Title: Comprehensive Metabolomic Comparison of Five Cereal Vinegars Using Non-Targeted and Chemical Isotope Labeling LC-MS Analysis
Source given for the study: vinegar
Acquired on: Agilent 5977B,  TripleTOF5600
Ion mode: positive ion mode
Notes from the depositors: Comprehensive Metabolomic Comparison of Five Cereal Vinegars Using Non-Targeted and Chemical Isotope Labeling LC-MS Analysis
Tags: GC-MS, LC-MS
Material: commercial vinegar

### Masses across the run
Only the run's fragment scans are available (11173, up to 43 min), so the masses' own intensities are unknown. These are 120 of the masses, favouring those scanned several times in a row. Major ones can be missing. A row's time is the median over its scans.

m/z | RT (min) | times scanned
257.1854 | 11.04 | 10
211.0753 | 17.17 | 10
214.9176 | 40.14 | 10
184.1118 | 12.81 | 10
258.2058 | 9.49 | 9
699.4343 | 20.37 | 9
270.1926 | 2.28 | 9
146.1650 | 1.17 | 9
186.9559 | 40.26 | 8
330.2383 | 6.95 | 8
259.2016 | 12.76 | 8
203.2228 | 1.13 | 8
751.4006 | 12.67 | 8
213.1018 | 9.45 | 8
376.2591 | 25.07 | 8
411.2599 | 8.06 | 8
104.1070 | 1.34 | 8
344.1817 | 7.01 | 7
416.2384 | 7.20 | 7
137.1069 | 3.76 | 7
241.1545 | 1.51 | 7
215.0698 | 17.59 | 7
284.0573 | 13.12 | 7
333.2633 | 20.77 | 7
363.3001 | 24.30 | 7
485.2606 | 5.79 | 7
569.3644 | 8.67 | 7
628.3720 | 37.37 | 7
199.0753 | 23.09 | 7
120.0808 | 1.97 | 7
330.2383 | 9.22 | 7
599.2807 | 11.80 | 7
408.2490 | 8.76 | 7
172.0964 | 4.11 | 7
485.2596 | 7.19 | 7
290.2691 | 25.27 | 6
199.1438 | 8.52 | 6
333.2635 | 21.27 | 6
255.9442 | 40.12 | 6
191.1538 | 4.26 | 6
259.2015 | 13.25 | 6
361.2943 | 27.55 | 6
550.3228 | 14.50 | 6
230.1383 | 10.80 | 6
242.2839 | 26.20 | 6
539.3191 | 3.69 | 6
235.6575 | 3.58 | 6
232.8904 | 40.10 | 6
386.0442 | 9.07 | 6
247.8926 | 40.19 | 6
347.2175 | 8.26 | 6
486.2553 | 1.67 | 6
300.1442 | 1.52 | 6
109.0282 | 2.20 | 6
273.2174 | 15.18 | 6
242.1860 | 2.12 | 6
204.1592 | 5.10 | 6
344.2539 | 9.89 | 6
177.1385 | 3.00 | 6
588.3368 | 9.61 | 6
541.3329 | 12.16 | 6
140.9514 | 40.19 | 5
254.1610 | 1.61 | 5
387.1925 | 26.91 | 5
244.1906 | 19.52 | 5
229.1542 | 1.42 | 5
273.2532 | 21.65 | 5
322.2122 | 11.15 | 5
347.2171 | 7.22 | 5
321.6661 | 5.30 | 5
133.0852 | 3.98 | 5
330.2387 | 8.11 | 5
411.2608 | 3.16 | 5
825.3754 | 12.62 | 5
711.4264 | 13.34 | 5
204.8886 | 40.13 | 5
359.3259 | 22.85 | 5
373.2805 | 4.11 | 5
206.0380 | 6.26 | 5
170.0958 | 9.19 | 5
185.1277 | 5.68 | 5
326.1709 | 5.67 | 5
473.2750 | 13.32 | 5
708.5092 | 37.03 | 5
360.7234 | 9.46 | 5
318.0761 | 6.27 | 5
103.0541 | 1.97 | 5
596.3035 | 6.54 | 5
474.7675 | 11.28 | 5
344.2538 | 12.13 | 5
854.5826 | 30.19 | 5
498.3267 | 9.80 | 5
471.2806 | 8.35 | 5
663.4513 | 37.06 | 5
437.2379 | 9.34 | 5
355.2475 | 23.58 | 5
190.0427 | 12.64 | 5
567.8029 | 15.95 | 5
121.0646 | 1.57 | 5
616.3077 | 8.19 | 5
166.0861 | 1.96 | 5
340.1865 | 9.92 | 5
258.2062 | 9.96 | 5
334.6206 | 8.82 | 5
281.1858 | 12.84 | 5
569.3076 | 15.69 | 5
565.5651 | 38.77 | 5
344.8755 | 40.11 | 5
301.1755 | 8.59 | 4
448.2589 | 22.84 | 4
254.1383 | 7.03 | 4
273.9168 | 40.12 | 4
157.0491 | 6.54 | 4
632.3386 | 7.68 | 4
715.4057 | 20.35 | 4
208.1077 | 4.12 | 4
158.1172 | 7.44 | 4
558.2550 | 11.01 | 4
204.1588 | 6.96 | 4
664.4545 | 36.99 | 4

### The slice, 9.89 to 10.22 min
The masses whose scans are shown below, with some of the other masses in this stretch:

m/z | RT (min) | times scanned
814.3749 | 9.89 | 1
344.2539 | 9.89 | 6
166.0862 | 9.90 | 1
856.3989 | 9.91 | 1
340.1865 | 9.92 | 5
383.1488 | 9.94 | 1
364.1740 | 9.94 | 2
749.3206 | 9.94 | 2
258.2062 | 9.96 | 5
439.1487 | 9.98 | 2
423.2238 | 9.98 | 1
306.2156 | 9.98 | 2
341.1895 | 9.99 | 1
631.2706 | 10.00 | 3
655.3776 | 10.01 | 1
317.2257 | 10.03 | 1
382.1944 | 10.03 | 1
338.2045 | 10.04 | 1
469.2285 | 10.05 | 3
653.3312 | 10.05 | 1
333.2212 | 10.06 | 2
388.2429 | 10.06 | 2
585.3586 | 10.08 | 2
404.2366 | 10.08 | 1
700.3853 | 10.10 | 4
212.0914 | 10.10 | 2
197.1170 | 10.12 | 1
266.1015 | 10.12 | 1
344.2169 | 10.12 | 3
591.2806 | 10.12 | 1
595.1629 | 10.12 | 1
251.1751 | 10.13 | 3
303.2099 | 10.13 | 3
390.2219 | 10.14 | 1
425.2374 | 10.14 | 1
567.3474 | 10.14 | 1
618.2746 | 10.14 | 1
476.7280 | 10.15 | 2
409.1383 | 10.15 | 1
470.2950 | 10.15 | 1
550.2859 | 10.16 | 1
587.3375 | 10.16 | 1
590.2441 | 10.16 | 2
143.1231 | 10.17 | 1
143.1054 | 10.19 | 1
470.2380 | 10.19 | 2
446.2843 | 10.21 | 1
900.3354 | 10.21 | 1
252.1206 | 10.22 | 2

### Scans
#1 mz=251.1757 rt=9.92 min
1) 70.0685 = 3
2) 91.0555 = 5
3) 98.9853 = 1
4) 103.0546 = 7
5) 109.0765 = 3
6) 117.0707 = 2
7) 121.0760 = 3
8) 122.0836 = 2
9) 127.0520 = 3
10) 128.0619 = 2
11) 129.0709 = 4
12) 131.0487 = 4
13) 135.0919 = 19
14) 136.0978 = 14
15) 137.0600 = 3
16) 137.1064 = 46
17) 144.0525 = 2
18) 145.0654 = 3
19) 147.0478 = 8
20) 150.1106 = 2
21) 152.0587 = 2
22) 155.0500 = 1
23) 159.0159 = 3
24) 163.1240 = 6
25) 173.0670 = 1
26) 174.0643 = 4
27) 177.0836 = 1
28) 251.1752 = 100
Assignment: Tentative composition C14H23N2O2+. Confidence 0.64.
Peak formulas, by exact mass: m/z 91.0555 C7H7+; m/z 103.0546 C8H7+; m/z 109.0765 C6H9N2+; m/z 117.0707 C9H9+; m/z 121.0760 C7H9N2+; m/z 129.0709 C10H9+; m/z 131.0487 C9H7O+; m/z 135.0919 C8H11N2+; m/z 137.0600 C8H9O2+; m/z 137.1064 C8H13N2+; m/z 163.1240 C10H15N2+; m/z 251.1752 precursor

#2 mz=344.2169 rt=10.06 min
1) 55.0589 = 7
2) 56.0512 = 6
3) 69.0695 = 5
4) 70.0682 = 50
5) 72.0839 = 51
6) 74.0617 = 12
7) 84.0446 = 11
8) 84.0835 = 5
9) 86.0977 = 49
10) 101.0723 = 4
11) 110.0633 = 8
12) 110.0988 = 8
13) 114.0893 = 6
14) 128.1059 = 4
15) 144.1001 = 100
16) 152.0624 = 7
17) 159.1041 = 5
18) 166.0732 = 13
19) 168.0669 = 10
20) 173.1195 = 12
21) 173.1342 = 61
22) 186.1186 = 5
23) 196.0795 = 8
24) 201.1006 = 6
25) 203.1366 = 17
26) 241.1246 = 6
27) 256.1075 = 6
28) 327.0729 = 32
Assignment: Tentative composition C16H30N3O5+. This scan alone may not settle the call. Much of the strong signal is not assigned to this ion.

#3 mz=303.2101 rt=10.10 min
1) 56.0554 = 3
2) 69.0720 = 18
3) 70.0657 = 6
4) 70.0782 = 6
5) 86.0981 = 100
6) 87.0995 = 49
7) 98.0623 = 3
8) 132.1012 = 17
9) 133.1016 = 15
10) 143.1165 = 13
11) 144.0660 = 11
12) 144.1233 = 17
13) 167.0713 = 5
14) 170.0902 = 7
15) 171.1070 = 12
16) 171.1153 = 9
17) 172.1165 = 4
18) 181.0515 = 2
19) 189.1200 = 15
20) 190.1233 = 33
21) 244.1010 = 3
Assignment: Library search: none. No formula scored well. By mass alone: 133.1016 C10H13+, 70.0657 C4H8N+.

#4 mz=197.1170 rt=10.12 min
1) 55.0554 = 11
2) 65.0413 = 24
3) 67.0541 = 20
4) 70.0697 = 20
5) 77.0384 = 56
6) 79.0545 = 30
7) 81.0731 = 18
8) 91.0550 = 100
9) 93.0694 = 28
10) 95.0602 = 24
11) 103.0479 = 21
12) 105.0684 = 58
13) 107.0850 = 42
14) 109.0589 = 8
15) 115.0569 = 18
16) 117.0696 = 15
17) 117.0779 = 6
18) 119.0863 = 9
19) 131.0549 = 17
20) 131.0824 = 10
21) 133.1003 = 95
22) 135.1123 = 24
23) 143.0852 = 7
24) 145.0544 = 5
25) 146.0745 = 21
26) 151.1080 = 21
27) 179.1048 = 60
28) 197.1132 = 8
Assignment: The ion is C11H17O3+. Confidence 1.00.
Structure candidates for C11H16O3 [M+H]+, most likely first: Loliolide, CC1(C)CC(O)CC2(C)OC(=O)C=C12 0.24; CC1(CO)CCCC2(C)OC(=O)C=C12 (in silico) 0.03; none of these 0.73
Peak formulas, by exact mass: m/z 55.0554 C4H7+; m/z 67.0541 C5H7+; m/z 77.0384 C6H5+; m/z 79.0545 C6H7+; m/z 91.0550 C7H7+; m/z 93.0694 C7H9+; m/z 107.0850 C8H11+; m/z 117.0696 C9H9+; m/z 119.0863 C9H11+; m/z 133.1003 C10H13+; m/z 143.0852 C11H11+

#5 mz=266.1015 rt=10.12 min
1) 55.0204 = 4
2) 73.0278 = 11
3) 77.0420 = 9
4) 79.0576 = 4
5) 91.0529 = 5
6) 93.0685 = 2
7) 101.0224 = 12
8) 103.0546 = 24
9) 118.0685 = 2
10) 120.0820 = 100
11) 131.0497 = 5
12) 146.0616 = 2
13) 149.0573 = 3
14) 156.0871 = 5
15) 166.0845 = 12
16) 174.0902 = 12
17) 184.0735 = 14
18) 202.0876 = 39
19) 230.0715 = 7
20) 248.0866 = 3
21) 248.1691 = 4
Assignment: Tentatively N-succinyl-phenylalanine, O=C(O)CCC(=O)NC(Cc1ccccc1)C(=O)O (C13H15NO5, [M+H]+). Confidence 0.67. Likely class: Carboxylic acids and derivatives.
Structure candidates for C13H15NO5 [M+H]+, most likely first: N-succinyl-phenylalanine, O=C(O)CCC(=O)NC(Cc1ccccc1)C(=O)O 0.67; none of these 0.33
Peak formulas, by exact mass: m/z 73.0278 C3H5O2+; m/z 101.0224 C4H5O3+; m/z 103.0546 C8H7+; m/z 120.0820 C8H10N+; m/z 131.0497 C9H7O+; m/z 202.0876 C12H12NO2+

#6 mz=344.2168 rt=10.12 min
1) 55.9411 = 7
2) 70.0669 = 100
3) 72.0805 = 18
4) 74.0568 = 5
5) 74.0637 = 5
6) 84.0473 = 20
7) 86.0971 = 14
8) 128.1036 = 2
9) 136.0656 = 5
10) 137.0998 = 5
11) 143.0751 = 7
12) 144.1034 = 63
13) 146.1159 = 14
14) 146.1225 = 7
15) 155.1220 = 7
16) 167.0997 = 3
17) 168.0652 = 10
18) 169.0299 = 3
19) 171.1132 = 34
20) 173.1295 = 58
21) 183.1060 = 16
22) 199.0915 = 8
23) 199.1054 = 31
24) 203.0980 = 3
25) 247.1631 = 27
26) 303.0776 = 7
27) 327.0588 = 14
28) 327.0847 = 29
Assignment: Tentative composition C16H30N3O5+. This scan alone may not settle the call.

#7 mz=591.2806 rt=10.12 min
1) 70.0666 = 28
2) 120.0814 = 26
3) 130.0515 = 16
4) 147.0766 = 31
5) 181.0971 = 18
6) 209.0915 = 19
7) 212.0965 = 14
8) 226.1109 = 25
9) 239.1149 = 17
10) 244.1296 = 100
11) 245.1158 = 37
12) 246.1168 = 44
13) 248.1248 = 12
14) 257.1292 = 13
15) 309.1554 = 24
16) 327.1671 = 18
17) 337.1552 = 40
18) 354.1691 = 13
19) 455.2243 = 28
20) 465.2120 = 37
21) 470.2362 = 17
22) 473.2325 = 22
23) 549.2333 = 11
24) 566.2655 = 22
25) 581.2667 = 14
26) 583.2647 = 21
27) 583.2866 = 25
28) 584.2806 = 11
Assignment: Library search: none. No formula scored well. Neutral losses: C3H6 to 549.2333. By mass alone: 120.0814 C8H10N+. Often a marker: 120.0814 (phenylalanine immonium); isomers are possible.

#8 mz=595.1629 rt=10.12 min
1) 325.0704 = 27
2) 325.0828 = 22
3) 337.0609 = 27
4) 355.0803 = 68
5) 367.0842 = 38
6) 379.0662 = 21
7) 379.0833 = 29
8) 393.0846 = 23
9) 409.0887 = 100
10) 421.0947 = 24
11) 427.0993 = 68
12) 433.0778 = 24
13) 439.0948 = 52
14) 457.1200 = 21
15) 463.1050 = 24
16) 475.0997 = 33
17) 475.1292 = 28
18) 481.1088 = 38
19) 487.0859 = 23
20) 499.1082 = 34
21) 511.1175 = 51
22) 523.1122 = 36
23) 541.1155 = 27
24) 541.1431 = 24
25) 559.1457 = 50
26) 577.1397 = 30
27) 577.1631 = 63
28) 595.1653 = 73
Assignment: The ion is C27H31O15+.

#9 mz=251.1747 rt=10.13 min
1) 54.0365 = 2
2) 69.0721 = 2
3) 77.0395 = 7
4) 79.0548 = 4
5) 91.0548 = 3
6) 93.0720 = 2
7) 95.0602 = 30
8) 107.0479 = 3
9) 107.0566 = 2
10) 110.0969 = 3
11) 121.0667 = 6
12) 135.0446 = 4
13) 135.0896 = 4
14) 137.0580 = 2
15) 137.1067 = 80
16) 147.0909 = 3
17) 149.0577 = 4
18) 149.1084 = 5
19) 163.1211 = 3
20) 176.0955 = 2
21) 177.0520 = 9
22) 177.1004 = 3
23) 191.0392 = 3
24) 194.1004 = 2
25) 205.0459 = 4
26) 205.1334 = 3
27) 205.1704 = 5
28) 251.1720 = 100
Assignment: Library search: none. Formula candidates: C14H23N2O2+, score 0.90. The first would be C14H22N2O2 as [M+H]+. If C14H23N2O2+: assigned ions: 205.1704 C13H21N2+, 149.1084 C9H13N2+, 147.0909 C9H11N2+, 137.1067 C8H13N2+, 135.0446 C8H7O2+, 95.0602 C5H7N2+, 91.0548 C7H7+, 79.0548 C6H7+, 77.0395 C6H5+.

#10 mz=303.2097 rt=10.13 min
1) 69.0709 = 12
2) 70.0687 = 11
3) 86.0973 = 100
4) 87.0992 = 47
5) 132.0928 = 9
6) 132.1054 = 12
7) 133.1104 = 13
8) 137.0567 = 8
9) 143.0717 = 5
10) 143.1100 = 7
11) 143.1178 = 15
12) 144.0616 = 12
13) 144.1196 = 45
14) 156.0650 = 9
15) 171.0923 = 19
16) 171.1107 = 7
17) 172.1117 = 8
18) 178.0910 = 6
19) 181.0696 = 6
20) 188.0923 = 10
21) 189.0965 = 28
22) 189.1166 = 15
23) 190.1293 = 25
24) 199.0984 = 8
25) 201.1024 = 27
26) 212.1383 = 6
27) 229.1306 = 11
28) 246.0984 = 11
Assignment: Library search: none. No formula scored well. By mass alone: 86.0973 C5H12N+, 69.0709 C5H9+. Often a marker: 86.0973 (leucine or isoleucine immonium); isomers are possible.

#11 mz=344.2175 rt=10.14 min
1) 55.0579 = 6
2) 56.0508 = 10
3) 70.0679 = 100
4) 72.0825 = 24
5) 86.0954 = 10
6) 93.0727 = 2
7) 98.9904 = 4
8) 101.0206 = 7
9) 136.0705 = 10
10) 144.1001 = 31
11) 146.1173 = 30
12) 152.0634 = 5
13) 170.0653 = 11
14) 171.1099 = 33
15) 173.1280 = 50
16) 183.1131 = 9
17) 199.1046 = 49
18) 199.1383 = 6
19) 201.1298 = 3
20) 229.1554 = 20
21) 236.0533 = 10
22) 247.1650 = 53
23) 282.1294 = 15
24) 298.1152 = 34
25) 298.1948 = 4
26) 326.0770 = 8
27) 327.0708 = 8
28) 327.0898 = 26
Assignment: Likely formula C16H29N3O5 ([M+H]+, ion C16H30N3O5+). Much of the strong signal is not assigned to this ion.

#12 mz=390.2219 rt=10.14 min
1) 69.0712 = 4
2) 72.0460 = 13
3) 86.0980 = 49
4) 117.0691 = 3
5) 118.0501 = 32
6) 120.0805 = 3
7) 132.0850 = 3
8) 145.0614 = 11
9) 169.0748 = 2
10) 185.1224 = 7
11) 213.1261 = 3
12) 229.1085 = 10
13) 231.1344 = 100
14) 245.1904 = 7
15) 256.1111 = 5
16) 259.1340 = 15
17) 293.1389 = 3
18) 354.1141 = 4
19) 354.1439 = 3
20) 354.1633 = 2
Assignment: Likely formula C17H31N3O7 ([M+H]+, ion C17H32N3O7+). Confidence 0.96.
Peak formulas, by exact mass: m/z 118.0501 C4H8NO3+; m/z 145.0614 C5H9N2O3+; m/z 229.1085 C11H17O5+; m/z 231.1344 C10H19N2O4+; m/z 259.1340 C16H19O3+

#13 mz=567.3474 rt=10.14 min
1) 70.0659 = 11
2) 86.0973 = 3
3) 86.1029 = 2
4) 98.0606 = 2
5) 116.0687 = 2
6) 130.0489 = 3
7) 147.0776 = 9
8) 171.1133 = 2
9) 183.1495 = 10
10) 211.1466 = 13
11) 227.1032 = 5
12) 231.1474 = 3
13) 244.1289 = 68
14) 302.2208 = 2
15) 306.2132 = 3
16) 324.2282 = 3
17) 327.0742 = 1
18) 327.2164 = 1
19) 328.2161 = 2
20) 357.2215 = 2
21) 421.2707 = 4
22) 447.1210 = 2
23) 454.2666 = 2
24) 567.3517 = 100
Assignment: Likely formula C27H46N6O7 ([M+H]+, ion C27H47N6O7+). Confidence 0.97.
Structure candidates for C27H46N6O7 [M+H]+, most likely first: CCC(C)C(NC(=O)C1CCCN1)C(=O)NC(CC(C)C)C(=O)N1CCCC1C(=O)NC(CCC(N)=O)C(=O)O (in silico) 0.09; CC(C)CC(N)C(=O)N1CCCC1C(=O)NC(CC(C)C)C(=O)N1CCCC1C(=O)NC(CCC(N)=O)C(=O)O (in silico) 0.03; none of these 0.88
Peak formulas, by exact mass: m/z 70.0659 C4H8N+; m/z 147.0776 C5H11N2O3+; m/z 183.1495 C10H19N2O+; m/z 244.1289 C10H18N3O4+; m/z 306.2132 C12H28N5O4+; m/z 324.2282 C17H30N3O3+; m/z 567.3517 precursor

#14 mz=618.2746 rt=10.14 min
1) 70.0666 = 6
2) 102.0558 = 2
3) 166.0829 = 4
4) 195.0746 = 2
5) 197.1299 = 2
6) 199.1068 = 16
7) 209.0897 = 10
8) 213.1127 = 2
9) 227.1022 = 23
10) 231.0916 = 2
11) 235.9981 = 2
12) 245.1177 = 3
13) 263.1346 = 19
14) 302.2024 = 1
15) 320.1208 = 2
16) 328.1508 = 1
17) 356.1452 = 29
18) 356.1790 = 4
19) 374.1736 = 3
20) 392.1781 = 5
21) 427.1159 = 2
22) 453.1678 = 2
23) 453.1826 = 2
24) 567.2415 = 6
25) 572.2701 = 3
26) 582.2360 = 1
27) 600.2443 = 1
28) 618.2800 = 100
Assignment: Likely formula C29H39N5O10 ([M+H]+, ion C29H40N5O10+). Confidence 0.89.
Peak formulas, by exact mass: m/z 102.0558 C4H8NO2+; m/z 166.0829 C4H12N3O4+; m/z 197.1299 C10H17N2O2+; m/z 227.1022 C10H15N2O4+; m/z 231.0916 C16H11N2+; m/z 245.1177 C15H17O3+; m/z 263.1346 C9H19N4O5+; m/z 328.1508 C14H22N3O6+; m/z 356.1452 C15H22N3O7+; m/z 356.1790 C11H26N5O8+; m/z 453.1678 C24H25N2O7+; m/z 453.1826 C28H25N2O4+; m/z 572.2701 C28H38N5O8+; m/z 618.2800 precursor

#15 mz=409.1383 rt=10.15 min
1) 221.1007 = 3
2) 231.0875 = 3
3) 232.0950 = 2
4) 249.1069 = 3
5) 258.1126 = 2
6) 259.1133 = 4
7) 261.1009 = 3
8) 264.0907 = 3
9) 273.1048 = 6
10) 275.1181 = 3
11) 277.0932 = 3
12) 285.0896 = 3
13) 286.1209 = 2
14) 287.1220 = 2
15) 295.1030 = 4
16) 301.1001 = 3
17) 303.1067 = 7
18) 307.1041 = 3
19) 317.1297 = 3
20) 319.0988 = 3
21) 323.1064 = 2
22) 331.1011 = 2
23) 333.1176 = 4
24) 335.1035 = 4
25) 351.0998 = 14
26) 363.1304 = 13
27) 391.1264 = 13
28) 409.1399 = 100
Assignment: Tentative composition C22H21N2O6+. Confidence 0.54.
Peak formulas, by exact mass: m/z 231.0875 C10H15O6+; m/z 258.1126 C15H16NO3+; m/z 259.1133 C19H15O+; m/z 261.1009 C17H13N2O+; m/z 264.0907 C16H12N2O2+•; m/z 275.1181 C18H15N2O+; m/z 277.0932 C14H15NO5+•; m/z 285.0896 C20H13O2+; m/z 307.1041 C15H17NO6+•; m/z 317.1297 C20H17N2O2+; m/z 319.0988 C20H15O4+; m/z 335.1035 C19H15N2O4+; m/z 351.0998 C19H15N2O5+; m/z 391.1264 C22H19N2O5+; m/z 409.1399 precursor

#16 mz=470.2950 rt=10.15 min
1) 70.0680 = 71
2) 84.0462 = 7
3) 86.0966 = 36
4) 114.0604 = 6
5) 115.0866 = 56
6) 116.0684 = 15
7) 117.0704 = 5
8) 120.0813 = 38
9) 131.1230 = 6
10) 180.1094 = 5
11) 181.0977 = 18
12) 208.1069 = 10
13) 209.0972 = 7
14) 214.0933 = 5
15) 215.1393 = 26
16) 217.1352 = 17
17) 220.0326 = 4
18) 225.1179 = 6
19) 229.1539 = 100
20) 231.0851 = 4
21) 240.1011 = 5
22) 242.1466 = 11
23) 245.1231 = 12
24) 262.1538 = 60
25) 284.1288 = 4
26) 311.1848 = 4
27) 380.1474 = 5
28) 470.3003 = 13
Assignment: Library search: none. No formula scored well. By mass alone: 120.0813 C8H10N+, 115.0866 C5H11N2O+, 86.0966 C5H12N+. Often a marker: 120.0813 (phenylalanine immonium), 86.0966 (leucine or isoleucine immonium); isomers are possible.

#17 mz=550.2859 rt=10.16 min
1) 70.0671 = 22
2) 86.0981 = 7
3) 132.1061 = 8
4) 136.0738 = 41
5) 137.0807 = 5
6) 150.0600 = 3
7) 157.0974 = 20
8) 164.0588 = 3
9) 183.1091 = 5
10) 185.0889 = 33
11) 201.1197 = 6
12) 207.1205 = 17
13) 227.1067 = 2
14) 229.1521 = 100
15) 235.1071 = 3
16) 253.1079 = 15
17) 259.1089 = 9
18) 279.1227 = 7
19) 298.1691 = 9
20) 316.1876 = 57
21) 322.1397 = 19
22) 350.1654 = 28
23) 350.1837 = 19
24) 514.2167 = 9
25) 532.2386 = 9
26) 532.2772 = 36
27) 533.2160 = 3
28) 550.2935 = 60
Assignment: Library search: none. No formula scored well. Neutral losses: H2O to 532.2772.

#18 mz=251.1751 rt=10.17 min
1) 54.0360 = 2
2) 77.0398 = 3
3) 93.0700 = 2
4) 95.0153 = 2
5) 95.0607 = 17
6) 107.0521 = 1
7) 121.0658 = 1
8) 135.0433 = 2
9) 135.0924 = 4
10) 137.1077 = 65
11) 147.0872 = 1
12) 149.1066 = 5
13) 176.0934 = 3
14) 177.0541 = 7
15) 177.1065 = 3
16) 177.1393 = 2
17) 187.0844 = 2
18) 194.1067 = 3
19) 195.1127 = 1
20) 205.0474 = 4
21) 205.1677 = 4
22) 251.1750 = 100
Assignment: Likely formula C14H22N2O2 ([M+H]+, ion C14H23N2O2+). Confidence 0.82.
Structure candidates for C14H22N2O2 [M+H]+, most likely first: CCCCC(C(=O)O)n1c(C)nc2c1CCCC2 0.34; none of these 0.66
Peak formulas, by exact mass: m/z 77.0398 C6H5+; m/z 95.0607 C5H7N2+; m/z 135.0924 C8H11N2+; m/z 137.1077 C8H13N2+; m/z 149.1066 C9H13N2+; m/z 251.1750 precursor

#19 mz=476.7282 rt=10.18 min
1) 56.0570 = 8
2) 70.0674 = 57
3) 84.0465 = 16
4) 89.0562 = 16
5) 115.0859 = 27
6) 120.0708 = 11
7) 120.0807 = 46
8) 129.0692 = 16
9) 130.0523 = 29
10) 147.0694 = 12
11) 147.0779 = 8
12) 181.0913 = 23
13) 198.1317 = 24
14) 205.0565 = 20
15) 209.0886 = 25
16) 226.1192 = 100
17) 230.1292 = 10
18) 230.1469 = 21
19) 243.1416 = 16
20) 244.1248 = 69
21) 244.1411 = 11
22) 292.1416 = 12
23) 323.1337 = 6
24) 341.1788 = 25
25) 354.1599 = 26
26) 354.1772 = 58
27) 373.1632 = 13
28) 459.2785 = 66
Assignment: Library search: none. No formula scored well. By mass alone: 120.0807 C8H10N+, 115.0859 C5H11N2O+. Often a marker: 120.0807 (phenylalanine immonium); isomers are possible.

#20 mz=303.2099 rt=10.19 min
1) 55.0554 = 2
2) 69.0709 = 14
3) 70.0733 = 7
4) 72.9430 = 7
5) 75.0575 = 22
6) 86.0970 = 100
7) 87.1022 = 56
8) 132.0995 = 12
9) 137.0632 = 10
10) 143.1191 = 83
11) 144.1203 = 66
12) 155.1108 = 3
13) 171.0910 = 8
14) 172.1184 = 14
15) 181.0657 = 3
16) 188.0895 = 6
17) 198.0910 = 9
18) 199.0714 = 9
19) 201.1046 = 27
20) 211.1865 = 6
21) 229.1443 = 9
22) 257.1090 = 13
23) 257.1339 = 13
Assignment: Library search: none. No formula scored well. By mass alone: 143.1191 C7H15N2O+, 86.0970 C5H12N+, 69.0709 C5H9+. Often a marker: 86.0970 (leucine or isoleucine immonium); isomers are possible.

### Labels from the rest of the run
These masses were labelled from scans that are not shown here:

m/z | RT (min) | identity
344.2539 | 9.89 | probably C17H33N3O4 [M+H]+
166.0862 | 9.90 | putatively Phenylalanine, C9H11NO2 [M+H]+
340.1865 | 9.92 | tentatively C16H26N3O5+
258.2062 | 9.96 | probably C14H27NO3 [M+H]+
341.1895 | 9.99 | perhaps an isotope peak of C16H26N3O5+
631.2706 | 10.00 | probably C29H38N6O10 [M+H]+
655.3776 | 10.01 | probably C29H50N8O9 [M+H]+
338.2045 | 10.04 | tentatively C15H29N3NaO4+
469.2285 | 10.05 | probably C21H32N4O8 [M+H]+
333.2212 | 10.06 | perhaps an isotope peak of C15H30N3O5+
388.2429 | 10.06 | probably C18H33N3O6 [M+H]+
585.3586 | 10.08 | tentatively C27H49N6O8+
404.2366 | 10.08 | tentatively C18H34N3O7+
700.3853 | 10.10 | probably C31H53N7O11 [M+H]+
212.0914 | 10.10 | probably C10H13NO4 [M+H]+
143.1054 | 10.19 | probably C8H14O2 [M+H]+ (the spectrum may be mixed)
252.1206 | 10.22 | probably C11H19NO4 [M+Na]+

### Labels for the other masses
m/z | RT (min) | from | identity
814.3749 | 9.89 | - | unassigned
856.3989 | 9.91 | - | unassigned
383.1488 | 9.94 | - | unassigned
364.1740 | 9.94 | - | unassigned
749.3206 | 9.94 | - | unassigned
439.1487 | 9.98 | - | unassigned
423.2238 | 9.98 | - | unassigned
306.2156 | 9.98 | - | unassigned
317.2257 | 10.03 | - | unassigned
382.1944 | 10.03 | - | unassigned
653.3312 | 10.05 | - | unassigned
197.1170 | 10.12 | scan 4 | C11H17O3+
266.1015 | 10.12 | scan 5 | tentatively N-succinyl-phenylalanine, C13H15NO5 [M+H]+
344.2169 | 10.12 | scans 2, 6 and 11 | probably C16H29N3O5 [M+H]+ (the spectrum may be mixed)
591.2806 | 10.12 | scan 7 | unassigned
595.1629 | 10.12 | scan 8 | probably C27H31O15+
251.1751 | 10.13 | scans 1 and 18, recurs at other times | probably C14H22N2O2 [M+H]+ (perhaps background, or a peak's tail)
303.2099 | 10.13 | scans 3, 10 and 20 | unassigned
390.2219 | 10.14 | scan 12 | probably C17H31N3O7 [M+H]+
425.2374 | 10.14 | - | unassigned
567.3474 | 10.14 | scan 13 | probably C27H46N6O7 [M+H]+
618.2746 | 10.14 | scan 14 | probably C29H39N5O10 [M+H]+
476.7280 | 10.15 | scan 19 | unassigned
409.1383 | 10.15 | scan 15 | tentatively C22H21N2O6+
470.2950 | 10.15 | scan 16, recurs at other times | unassigned (perhaps background, or a peak's tail)
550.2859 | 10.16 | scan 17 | unassigned
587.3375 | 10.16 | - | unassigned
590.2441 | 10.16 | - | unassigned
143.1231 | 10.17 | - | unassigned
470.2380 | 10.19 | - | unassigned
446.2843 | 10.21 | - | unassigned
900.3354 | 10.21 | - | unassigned